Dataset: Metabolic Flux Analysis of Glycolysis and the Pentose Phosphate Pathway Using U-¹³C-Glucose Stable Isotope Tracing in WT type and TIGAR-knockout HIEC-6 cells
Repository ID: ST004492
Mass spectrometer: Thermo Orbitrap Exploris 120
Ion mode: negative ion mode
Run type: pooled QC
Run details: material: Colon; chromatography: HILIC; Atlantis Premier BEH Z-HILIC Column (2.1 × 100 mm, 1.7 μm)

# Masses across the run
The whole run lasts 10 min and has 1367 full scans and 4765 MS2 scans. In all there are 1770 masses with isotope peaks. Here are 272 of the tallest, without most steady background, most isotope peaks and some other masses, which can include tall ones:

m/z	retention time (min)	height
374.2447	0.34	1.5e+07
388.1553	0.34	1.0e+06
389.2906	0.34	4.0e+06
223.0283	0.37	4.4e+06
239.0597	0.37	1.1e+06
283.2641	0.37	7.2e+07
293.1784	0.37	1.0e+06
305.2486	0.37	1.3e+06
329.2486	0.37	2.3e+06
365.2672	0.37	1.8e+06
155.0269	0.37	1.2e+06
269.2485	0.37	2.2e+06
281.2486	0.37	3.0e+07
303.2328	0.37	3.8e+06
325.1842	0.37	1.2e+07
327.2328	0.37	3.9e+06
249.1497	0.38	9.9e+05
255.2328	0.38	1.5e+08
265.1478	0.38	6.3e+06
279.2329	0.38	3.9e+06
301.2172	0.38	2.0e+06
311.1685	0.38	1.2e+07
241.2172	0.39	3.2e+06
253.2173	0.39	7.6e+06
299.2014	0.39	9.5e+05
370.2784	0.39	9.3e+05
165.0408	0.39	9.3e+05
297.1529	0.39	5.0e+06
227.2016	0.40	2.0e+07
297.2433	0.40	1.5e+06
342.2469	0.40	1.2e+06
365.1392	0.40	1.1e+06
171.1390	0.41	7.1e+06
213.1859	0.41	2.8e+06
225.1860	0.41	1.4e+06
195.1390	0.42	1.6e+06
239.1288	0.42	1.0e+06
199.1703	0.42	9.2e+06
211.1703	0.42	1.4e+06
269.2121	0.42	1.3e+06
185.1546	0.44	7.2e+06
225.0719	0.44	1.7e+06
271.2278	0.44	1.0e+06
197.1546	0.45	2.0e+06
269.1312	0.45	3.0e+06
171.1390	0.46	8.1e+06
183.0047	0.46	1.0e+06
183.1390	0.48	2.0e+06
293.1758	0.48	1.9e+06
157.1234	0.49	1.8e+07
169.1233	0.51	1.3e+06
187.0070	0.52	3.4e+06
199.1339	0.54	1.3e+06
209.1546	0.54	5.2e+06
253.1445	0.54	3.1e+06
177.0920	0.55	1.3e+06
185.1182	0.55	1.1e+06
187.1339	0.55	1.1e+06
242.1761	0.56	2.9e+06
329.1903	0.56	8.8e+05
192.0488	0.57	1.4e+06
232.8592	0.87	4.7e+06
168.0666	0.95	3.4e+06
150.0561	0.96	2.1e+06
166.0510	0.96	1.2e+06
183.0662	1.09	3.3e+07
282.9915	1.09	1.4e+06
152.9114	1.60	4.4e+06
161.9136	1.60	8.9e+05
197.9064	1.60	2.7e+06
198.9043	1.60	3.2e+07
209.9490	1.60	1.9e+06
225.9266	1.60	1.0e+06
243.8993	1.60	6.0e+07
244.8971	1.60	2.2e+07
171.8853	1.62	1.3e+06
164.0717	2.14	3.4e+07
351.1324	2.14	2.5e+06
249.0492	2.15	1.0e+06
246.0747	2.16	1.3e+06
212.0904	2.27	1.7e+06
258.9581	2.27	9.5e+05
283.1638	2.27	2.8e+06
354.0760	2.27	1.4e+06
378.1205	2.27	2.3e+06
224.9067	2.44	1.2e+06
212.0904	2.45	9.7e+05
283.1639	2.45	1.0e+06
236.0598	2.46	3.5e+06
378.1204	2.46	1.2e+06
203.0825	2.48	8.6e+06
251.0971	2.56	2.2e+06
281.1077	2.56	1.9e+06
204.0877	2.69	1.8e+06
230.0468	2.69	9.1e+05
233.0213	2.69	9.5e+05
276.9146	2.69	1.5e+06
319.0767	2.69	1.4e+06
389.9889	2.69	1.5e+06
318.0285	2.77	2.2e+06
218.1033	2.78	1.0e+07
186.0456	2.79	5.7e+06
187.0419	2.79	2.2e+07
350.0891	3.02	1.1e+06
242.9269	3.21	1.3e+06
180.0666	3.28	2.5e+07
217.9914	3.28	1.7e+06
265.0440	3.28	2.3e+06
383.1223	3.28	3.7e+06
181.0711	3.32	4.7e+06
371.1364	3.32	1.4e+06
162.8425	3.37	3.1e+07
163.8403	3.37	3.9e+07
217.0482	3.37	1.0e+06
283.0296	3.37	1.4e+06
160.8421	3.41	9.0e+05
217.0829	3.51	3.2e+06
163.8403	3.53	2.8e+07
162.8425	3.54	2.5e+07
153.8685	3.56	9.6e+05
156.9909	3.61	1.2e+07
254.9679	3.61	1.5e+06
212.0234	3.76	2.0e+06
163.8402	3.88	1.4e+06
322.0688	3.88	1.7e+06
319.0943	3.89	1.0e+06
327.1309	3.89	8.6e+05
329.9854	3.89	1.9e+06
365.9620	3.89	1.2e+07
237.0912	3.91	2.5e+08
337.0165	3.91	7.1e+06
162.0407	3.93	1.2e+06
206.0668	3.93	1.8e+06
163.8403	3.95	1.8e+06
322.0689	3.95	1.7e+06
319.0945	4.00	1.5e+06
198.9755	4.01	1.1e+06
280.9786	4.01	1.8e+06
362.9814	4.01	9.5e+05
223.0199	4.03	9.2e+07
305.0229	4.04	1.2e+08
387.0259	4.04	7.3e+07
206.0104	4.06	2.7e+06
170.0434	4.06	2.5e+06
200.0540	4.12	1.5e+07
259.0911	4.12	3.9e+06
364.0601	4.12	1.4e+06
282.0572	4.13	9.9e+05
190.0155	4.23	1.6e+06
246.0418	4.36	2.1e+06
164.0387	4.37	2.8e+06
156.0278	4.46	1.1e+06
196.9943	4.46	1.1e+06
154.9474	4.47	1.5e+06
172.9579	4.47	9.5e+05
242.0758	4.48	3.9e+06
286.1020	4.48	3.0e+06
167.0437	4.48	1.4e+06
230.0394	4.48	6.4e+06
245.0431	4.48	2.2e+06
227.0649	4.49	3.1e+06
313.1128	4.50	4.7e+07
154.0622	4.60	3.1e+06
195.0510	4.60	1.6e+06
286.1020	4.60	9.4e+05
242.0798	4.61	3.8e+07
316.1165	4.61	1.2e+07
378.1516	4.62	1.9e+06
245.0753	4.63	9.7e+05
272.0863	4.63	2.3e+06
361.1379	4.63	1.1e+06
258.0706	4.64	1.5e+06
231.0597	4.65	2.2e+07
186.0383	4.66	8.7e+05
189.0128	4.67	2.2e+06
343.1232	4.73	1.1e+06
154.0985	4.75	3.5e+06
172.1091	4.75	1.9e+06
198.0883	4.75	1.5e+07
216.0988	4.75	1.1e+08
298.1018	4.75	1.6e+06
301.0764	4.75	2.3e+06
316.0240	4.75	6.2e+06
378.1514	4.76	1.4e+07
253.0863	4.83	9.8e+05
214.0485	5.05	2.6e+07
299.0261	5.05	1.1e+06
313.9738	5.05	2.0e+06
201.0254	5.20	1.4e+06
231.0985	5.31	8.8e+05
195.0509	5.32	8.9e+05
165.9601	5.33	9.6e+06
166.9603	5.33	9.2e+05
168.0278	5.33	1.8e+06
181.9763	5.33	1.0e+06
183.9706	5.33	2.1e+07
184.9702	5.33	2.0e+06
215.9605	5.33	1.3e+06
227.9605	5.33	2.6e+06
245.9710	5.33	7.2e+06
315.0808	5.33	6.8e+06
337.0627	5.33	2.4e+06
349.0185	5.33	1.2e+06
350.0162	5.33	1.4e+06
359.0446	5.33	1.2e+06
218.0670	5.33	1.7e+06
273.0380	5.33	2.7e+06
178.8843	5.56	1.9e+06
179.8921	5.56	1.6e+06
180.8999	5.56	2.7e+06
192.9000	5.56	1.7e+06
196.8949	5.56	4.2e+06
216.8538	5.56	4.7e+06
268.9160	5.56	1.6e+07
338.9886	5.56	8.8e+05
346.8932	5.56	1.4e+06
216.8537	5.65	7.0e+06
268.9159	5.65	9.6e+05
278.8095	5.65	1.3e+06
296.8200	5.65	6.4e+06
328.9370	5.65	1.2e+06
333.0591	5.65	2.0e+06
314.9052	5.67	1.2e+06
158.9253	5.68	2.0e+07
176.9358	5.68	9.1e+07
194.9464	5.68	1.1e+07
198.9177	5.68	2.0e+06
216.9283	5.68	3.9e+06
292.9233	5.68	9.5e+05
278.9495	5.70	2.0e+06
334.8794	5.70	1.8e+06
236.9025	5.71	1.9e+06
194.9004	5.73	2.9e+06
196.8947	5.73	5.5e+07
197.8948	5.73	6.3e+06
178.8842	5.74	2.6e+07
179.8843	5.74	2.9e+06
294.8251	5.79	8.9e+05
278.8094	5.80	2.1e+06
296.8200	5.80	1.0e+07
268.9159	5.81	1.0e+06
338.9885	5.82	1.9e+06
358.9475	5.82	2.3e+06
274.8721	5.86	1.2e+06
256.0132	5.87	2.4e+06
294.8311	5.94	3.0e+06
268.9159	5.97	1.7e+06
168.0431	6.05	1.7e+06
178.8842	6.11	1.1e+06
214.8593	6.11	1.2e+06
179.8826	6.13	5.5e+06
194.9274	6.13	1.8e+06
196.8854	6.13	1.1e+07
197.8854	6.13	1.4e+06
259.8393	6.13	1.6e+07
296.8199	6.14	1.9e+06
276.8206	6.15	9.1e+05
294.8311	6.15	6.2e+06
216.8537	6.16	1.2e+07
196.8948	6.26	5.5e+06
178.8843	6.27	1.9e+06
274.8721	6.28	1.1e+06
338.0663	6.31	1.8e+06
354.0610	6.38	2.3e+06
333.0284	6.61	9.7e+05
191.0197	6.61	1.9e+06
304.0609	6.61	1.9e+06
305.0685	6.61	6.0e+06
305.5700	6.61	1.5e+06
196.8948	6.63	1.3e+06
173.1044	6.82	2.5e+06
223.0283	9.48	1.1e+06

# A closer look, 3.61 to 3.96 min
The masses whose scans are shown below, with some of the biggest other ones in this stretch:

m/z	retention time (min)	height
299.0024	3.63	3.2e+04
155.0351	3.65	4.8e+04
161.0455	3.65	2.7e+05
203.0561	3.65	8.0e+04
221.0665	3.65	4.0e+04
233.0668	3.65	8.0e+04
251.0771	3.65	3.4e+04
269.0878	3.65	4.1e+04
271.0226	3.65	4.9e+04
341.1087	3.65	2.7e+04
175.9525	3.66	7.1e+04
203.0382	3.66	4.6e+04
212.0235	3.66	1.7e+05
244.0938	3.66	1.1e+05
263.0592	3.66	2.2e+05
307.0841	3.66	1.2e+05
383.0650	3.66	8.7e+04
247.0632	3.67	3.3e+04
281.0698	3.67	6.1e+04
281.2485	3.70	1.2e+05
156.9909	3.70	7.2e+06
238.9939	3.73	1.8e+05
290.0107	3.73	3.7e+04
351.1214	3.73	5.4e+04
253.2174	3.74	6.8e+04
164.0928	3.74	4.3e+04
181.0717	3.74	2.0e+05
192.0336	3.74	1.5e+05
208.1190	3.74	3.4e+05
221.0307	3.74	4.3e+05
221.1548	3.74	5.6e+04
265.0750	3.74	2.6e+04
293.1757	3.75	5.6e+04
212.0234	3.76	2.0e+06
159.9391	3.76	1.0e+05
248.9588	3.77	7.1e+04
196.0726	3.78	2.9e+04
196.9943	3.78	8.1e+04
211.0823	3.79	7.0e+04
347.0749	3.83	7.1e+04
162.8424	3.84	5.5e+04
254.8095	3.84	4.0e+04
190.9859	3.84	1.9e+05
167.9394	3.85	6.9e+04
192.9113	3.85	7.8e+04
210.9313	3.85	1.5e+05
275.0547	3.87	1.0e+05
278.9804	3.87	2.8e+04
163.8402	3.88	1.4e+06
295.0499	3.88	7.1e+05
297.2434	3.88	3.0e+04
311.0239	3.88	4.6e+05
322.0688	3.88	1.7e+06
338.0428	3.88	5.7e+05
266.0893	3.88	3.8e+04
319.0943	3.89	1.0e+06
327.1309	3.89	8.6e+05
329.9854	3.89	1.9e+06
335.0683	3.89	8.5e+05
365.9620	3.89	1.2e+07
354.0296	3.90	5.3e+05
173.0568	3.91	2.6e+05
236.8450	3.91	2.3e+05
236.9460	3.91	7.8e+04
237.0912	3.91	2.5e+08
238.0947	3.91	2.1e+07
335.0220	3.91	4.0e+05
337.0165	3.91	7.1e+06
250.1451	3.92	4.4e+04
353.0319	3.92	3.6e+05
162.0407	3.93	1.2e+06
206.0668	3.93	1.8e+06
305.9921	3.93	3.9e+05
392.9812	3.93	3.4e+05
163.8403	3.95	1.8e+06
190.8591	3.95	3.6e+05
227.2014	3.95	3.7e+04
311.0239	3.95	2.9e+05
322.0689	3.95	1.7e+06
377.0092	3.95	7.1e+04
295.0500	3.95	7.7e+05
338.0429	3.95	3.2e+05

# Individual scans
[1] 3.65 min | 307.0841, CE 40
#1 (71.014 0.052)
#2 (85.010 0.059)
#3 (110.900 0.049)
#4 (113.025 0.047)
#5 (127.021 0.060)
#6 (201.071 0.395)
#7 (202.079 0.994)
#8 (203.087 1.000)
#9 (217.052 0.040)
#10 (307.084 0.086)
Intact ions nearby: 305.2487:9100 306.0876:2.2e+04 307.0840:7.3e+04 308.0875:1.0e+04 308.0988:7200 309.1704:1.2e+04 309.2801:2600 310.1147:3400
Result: Formula candidates: C13H12FN4O4- 0.28. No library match.

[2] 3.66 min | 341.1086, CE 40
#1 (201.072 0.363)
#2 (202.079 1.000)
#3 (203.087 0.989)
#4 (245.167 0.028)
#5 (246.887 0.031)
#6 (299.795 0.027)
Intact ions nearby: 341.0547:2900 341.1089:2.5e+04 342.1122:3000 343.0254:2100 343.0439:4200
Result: Formula candidates: C15H22N2O3PS- 0.11. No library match.

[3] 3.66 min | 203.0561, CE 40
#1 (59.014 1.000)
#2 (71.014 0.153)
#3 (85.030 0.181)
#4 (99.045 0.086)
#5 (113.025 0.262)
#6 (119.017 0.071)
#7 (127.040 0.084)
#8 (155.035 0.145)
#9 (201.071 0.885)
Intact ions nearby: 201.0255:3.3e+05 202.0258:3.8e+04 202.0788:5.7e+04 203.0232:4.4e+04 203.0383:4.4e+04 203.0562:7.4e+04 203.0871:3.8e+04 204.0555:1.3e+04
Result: Composition C8H11O6-; not identified further.
Fragment ions:
  59.014 = C2H3O2-
  71.014 = C3H3O2-
  85.030 = C4H5O2-
  99.045 = C5H7O2-
  113.025 = C5H5O3- (loss of C3H6O3)
  127.040 = C6H7O3- (loss of C2H4O3)
  155.035 = C7H7O4- (loss of CH4O2)

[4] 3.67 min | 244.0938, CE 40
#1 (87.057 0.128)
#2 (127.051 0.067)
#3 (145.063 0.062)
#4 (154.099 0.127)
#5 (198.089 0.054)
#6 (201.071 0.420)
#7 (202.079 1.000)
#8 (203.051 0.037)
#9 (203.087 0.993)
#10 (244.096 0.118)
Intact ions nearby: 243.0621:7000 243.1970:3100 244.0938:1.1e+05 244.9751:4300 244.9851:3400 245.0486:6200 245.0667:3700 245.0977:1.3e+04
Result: Formula: undetermined. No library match.

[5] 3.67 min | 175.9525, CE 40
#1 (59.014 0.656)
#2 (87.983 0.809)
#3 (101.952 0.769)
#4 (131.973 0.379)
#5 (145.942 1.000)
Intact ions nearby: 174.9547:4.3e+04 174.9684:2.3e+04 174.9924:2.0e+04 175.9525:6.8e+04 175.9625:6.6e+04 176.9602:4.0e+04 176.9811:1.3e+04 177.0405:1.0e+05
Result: Likely inorganic or metal-containing ion. The spectrum may be mixed.

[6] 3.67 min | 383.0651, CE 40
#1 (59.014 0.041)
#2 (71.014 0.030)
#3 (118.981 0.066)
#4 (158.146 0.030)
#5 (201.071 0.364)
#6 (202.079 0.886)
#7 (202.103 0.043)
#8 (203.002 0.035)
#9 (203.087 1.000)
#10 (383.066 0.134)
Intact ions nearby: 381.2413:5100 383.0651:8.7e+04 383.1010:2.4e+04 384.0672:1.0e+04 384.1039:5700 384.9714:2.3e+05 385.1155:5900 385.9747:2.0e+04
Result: Formula only (level 4): C15H17N2O8P, [M-H]-.
Fragment ions:
  59.014 = C2H3O2-
  383.066 = C15H16N2O8P- (precursor)

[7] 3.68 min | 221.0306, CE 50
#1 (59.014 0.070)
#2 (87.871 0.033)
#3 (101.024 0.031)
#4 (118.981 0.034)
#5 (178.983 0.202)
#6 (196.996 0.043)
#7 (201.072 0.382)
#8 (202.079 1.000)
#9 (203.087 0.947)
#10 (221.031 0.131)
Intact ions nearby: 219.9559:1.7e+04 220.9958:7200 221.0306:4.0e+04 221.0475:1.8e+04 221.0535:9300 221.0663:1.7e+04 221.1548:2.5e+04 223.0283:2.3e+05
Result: Formula: undetermined. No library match. The spectrum may be mixed.

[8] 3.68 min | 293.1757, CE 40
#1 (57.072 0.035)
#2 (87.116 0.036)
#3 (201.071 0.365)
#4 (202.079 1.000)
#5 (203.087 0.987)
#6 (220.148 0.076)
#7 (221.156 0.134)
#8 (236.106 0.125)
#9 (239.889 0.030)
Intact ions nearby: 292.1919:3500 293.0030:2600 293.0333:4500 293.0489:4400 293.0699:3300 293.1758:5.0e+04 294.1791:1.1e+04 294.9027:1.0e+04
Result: Tentative composition C17H25O4-. Some main peaks are unassigned, so the spectrum may be mixed.

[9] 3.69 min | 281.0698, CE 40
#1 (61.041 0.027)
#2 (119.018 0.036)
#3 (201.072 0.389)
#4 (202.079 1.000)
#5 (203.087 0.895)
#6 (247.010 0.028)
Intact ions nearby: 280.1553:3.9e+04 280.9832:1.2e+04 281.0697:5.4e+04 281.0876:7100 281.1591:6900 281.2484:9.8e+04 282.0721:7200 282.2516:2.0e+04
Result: Formula candidates: C12H14N2O4P- 0.31. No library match. The spectrum may be mixed.

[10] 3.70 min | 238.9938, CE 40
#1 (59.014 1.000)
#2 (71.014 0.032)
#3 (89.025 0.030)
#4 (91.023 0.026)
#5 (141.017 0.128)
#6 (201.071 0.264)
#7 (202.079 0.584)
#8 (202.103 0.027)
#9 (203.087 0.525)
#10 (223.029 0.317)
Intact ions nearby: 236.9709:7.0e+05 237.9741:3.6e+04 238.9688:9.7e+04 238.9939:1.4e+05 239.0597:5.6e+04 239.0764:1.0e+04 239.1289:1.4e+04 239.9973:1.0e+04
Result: Reads as salt cluster ion (C4H9O8PNa-). The spectrum may be mixed.

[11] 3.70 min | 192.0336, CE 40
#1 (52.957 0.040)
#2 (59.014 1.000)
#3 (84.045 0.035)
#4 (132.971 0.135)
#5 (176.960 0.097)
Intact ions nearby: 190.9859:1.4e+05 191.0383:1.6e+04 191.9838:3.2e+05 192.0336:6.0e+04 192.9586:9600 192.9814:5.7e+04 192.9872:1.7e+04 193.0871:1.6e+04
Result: Ion C6H10NO4S-, likely [M-H]- of C6H11NO4S; structure open. The spectrum may be mixed.
Fragment ions:
  59.014 = C2H3O2-

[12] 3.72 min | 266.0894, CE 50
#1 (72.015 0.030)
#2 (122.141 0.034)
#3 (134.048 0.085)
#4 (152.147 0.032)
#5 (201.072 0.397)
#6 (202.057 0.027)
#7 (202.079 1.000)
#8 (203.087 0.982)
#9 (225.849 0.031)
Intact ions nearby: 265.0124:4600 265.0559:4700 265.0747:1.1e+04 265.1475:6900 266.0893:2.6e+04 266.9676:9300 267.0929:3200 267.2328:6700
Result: Tentative composition C10H12N5O4-. Some main peaks are unassigned, so the spectrum may be mixed.

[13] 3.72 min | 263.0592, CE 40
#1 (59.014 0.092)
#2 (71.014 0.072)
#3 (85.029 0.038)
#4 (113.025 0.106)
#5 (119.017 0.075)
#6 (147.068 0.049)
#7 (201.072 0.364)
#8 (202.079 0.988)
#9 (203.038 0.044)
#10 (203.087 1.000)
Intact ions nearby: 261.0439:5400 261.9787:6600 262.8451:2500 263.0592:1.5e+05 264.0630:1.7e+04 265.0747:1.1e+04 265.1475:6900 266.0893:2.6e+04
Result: Formula: undetermined. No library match.

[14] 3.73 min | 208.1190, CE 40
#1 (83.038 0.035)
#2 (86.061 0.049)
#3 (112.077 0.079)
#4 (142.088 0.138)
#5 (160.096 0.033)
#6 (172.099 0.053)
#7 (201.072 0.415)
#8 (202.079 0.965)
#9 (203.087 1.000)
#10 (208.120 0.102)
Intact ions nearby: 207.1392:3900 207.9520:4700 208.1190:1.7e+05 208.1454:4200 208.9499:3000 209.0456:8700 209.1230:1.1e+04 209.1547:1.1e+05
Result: Tentative composition C8H18NO5-. Some main peaks are unassigned, so the spectrum may be mixed.

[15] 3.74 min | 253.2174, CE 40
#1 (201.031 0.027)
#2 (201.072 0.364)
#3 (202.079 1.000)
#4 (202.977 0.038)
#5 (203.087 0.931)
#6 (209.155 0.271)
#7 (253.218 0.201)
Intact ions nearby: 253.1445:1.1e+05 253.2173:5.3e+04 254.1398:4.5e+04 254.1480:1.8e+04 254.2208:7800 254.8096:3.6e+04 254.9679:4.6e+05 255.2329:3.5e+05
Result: Ion C16H29O2-, likely [M-H]- of C16H30O2; structure open. Some main peaks are unassigned, so the spectrum may be mixed. The spectrum may be mixed.

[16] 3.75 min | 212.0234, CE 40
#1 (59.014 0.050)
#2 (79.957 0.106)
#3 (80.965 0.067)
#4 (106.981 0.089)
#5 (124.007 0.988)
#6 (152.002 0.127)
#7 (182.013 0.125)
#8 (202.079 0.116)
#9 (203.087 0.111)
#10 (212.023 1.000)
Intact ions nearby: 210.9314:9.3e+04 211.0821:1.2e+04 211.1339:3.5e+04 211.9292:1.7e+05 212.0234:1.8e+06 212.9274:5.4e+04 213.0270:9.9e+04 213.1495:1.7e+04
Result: Composition C5H10NO6S-; not identified further. Likely class: Organic sulfonic acids and derivatives.
Fragment ions:
  59.014 = C2H3O2-
  80.965 = HO3S-
  106.981 = C2H3O3S-
  124.007 = C2H6NO3S- (loss of C3H4O3)
  152.002 = C3H6NO4S- (loss of C2H4O2)
  182.013 = C4H8NO5S- (loss of CH2O)
  212.023 = C5H10NO6S- (precursor)

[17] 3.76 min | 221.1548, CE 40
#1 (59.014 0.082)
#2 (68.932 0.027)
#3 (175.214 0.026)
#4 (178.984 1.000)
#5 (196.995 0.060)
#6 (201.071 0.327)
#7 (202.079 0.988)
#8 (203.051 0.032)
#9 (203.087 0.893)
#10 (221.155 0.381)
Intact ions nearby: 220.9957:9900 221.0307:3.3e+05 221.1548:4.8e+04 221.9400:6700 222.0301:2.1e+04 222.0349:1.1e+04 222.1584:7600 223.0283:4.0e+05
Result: Tentative composition C14H21O2-. Some main peaks are unassigned, so the spectrum may be mixed. The spectrum may be mixed.

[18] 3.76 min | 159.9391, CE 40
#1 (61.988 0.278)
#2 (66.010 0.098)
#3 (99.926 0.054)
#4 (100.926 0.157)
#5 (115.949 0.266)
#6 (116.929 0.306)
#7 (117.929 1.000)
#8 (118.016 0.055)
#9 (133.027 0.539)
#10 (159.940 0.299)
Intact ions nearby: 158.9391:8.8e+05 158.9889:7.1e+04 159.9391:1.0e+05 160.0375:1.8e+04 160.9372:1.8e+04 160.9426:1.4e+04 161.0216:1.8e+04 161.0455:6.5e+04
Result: Likely inorganic or metal-containing ion.

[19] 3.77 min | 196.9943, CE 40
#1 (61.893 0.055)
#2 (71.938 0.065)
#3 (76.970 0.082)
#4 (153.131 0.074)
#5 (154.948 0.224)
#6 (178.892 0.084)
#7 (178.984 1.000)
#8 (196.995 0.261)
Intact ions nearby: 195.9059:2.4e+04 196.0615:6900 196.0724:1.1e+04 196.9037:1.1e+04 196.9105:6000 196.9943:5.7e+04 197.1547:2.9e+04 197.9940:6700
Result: Likely inorganic or metal-containing ion. The spectrum may be mixed.

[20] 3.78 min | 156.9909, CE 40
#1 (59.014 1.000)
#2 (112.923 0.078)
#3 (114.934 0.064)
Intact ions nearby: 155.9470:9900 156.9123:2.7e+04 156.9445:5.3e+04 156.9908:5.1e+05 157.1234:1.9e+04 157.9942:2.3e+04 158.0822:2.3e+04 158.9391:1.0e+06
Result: Neutral losses: H3PO4 to 59.014. Formula: undetermined. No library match.

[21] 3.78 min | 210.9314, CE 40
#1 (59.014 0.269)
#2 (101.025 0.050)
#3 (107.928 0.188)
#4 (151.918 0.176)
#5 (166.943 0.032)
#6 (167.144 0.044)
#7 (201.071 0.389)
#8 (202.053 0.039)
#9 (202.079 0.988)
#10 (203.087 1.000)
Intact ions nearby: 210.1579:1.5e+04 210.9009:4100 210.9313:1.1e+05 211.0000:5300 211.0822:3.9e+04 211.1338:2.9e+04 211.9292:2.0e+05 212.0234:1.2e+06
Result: Formula: undetermined. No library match.

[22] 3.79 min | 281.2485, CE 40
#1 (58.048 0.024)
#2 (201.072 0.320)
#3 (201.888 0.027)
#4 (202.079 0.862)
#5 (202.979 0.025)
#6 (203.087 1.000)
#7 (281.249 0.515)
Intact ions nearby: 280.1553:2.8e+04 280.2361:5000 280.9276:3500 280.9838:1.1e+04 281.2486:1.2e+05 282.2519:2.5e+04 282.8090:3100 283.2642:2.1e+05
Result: Composition C18H33O2-; not identified further. Some main peaks are unassigned, so the spectrum may be mixed.

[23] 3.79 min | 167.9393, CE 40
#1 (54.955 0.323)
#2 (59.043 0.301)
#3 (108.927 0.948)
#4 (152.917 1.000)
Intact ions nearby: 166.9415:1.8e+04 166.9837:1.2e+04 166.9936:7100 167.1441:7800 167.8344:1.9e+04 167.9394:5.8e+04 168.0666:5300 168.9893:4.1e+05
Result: Likely inorganic or metal-containing ion.

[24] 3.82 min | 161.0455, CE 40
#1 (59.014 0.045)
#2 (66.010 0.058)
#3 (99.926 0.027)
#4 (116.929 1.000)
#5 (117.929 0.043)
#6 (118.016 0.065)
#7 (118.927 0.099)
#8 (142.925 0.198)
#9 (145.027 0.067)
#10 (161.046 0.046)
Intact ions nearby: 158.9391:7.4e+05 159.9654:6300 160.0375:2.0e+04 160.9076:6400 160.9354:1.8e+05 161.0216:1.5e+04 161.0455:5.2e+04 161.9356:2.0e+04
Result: Likely inorganic or metal-containing ion. The spectrum may be mixed.

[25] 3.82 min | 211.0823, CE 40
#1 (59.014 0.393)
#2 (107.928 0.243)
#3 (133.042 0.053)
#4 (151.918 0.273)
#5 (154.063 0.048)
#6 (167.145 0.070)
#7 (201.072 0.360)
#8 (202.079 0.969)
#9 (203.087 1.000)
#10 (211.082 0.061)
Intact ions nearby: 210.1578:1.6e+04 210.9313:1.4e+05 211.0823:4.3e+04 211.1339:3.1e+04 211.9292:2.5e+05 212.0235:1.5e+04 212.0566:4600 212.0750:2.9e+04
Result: Tentative composition C7H15O7-. Some main peaks are unassigned, so the spectrum may be mixed. The spectrum may be mixed.

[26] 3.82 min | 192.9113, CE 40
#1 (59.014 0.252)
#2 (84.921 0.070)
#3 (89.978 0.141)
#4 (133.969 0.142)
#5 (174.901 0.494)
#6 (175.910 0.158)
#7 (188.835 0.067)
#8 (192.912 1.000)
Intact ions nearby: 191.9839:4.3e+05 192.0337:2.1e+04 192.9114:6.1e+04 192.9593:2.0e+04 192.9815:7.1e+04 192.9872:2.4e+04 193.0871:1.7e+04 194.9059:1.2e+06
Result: Neutral losses: H2O to 174.901. Formula: undetermined. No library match. The spectrum may be mixed.

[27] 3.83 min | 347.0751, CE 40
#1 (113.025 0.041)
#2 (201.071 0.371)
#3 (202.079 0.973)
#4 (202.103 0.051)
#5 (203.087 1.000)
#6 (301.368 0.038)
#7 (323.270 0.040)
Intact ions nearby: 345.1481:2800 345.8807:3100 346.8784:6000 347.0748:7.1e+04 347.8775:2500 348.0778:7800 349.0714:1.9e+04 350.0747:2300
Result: Formula candidates: C21H15O3S- 0.42. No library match.

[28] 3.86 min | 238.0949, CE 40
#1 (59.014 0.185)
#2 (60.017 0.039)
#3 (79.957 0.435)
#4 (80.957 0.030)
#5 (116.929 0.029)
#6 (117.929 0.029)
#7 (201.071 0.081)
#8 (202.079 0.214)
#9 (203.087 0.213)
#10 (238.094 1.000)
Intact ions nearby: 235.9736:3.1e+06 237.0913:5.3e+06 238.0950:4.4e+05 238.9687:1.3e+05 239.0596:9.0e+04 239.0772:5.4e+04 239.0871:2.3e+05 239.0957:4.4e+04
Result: Likely 4-(2-Hydroxyethyl)-1-piperazineethanesulfonic acid, O=S(=O)(O)CCN1CCN(CCO)CC1 (C8H18N2O4S, [M-H]-). Likely class: Diazinanes. What was isolated is the M+1 isotope of that ion.

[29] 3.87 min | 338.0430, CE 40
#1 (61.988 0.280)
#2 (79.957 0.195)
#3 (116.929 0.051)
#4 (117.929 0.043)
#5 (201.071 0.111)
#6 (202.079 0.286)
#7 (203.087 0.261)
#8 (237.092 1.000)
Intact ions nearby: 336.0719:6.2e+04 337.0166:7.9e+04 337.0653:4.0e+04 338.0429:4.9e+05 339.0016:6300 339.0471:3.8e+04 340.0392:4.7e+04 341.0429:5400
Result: Formula candidates: C17H12N3OS2- 0.12. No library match.

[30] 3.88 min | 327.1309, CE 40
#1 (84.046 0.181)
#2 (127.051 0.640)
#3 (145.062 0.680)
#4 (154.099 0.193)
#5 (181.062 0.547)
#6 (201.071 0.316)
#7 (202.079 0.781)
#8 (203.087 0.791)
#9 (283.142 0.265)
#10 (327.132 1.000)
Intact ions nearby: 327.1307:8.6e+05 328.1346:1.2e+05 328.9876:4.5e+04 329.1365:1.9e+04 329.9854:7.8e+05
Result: Tentative composition C13H19N4O6-.
Fragment ions:
  84.046 = C4H6NO-
  127.051 = C5H7N2O2-
  145.062 = C5H9N2O3-
  154.099 = C7H12N3O-
  181.062 = C8H9N2O3-
  283.142 = C12H19N4O4- (loss of CO2)
  327.132 = C13H19N4O6- (precursor)

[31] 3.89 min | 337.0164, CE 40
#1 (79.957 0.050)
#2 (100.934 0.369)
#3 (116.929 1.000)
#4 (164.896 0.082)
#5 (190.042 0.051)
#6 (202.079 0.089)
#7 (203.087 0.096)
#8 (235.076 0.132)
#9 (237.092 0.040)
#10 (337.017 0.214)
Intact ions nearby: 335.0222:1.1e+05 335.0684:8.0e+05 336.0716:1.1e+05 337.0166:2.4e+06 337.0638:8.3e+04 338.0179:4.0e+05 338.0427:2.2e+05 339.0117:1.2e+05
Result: Likely inorganic or metal-containing ion.

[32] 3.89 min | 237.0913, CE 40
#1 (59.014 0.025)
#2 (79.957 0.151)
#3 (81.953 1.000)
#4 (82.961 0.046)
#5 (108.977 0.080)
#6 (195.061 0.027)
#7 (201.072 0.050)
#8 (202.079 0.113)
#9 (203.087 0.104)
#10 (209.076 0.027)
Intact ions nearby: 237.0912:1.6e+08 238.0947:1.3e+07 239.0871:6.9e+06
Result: Likely inorganic or metal-containing ion.

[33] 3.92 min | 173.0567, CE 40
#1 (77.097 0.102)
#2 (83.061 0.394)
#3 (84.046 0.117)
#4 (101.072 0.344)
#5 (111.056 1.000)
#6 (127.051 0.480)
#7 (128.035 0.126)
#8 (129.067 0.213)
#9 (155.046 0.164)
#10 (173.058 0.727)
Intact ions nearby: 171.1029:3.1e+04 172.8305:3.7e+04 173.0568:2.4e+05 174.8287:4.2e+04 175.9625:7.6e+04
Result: Composition C6H9N2O4-; not identified further. Likely class: Carboxylic acids and derivatives.
Fragment ions:
  83.061 = C4H7N2- (loss of C2H2O4)
  84.046 = C4H6NO- (loss of C2H3NO3)
  101.072 = C4H9N2O- (loss of C2O3)
  111.056 = C5H7N2O- (loss of CH2O3)
  127.051 = C5H7N2O2- (loss of CH2O2)
  128.035 = C5H6NO3- (loss of CH3NO)
  129.067 = C5H9N2O2- (loss of CO2)
  155.046 = C6H7N2O3- (loss of H2O)
  173.058 = C6H9N2O4- (precursor)

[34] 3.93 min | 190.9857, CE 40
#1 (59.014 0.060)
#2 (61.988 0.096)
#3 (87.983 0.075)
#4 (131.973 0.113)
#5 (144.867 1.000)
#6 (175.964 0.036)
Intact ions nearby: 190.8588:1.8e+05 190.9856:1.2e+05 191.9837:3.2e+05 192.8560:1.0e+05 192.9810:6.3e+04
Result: Likely inorganic or metal-containing ion. The spectrum may be mixed.

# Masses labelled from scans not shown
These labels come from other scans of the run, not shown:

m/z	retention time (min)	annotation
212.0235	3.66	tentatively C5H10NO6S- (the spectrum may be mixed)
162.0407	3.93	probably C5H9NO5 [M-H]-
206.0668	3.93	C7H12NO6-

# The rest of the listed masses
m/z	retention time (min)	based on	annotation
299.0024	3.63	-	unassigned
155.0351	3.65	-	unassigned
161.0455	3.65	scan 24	probably an inorganic or metal-containing ion
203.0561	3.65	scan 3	C8H11O6-
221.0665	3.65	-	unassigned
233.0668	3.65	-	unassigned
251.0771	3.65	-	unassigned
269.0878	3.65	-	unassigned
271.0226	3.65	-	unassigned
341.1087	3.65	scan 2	unassigned
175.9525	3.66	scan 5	probably an inorganic or metal-containing ion
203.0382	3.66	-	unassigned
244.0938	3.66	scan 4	unassigned
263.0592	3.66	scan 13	unassigned
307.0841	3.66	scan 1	unassigned
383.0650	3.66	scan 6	probably C15H17N2O8P [M-H]-
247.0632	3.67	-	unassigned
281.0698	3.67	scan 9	unassigned
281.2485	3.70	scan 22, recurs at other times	probably C18H33O2- (the spectrum may be mixed) (perhaps background, or a peak's tail)
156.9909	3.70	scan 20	unassigned
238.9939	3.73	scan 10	probably a salt cluster ion
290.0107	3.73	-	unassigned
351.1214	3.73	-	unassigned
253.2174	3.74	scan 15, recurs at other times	probably C16H30O2 [M-H]- (the spectrum may be mixed) (perhaps background, or a peak's tail)
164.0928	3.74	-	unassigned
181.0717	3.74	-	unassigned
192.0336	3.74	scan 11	probably C6H11NO4S [M-H]- (the spectrum may be mixed)
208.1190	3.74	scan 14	tentatively C8H18NO5- (the spectrum may be mixed)
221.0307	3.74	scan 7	unassigned
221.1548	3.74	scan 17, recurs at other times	tentatively C14H21O2- (the spectrum may be mixed) (perhaps background, or a peak's tail)
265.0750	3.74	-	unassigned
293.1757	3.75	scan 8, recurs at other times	tentatively C17H25O4- (the spectrum may be mixed) (perhaps background, or a peak's tail)
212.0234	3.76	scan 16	C5H10NO6S-
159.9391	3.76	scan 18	probably an inorganic or metal-containing ion
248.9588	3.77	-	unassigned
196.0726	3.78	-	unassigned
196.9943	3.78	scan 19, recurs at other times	probably an inorganic or metal-containing ion (perhaps background, or a peak's tail)
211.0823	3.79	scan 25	tentatively C7H15O7- (the spectrum may be mixed)
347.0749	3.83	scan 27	unassigned
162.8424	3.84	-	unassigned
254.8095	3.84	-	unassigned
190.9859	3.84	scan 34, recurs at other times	probably an inorganic or metal-containing ion (perhaps background, or a peak's tail)
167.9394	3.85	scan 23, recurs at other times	probably an inorganic or metal-containing ion (perhaps background, or a peak's tail)
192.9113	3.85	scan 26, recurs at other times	unassigned (perhaps background, or a peak's tail)
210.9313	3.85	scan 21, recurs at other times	unassigned (perhaps background, or a peak's tail)
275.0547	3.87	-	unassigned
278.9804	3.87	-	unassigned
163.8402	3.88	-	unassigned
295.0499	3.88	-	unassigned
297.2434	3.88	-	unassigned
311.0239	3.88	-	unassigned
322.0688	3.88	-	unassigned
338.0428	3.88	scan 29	unassigned
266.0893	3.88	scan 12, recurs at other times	tentatively C10H12N5O4- (the spectrum may be mixed) (perhaps background, or a peak's tail)
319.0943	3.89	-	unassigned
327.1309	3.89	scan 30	tentatively C13H19N4O6-
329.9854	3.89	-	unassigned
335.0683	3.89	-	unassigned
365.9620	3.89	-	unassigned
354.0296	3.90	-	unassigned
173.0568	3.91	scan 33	C6H9N2O4-
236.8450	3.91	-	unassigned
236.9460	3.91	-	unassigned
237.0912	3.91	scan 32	probably an inorganic or metal-containing ion
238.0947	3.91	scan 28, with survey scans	probably an isotope peak of 237.0912
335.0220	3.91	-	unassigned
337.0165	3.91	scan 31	probably an inorganic or metal-containing ion
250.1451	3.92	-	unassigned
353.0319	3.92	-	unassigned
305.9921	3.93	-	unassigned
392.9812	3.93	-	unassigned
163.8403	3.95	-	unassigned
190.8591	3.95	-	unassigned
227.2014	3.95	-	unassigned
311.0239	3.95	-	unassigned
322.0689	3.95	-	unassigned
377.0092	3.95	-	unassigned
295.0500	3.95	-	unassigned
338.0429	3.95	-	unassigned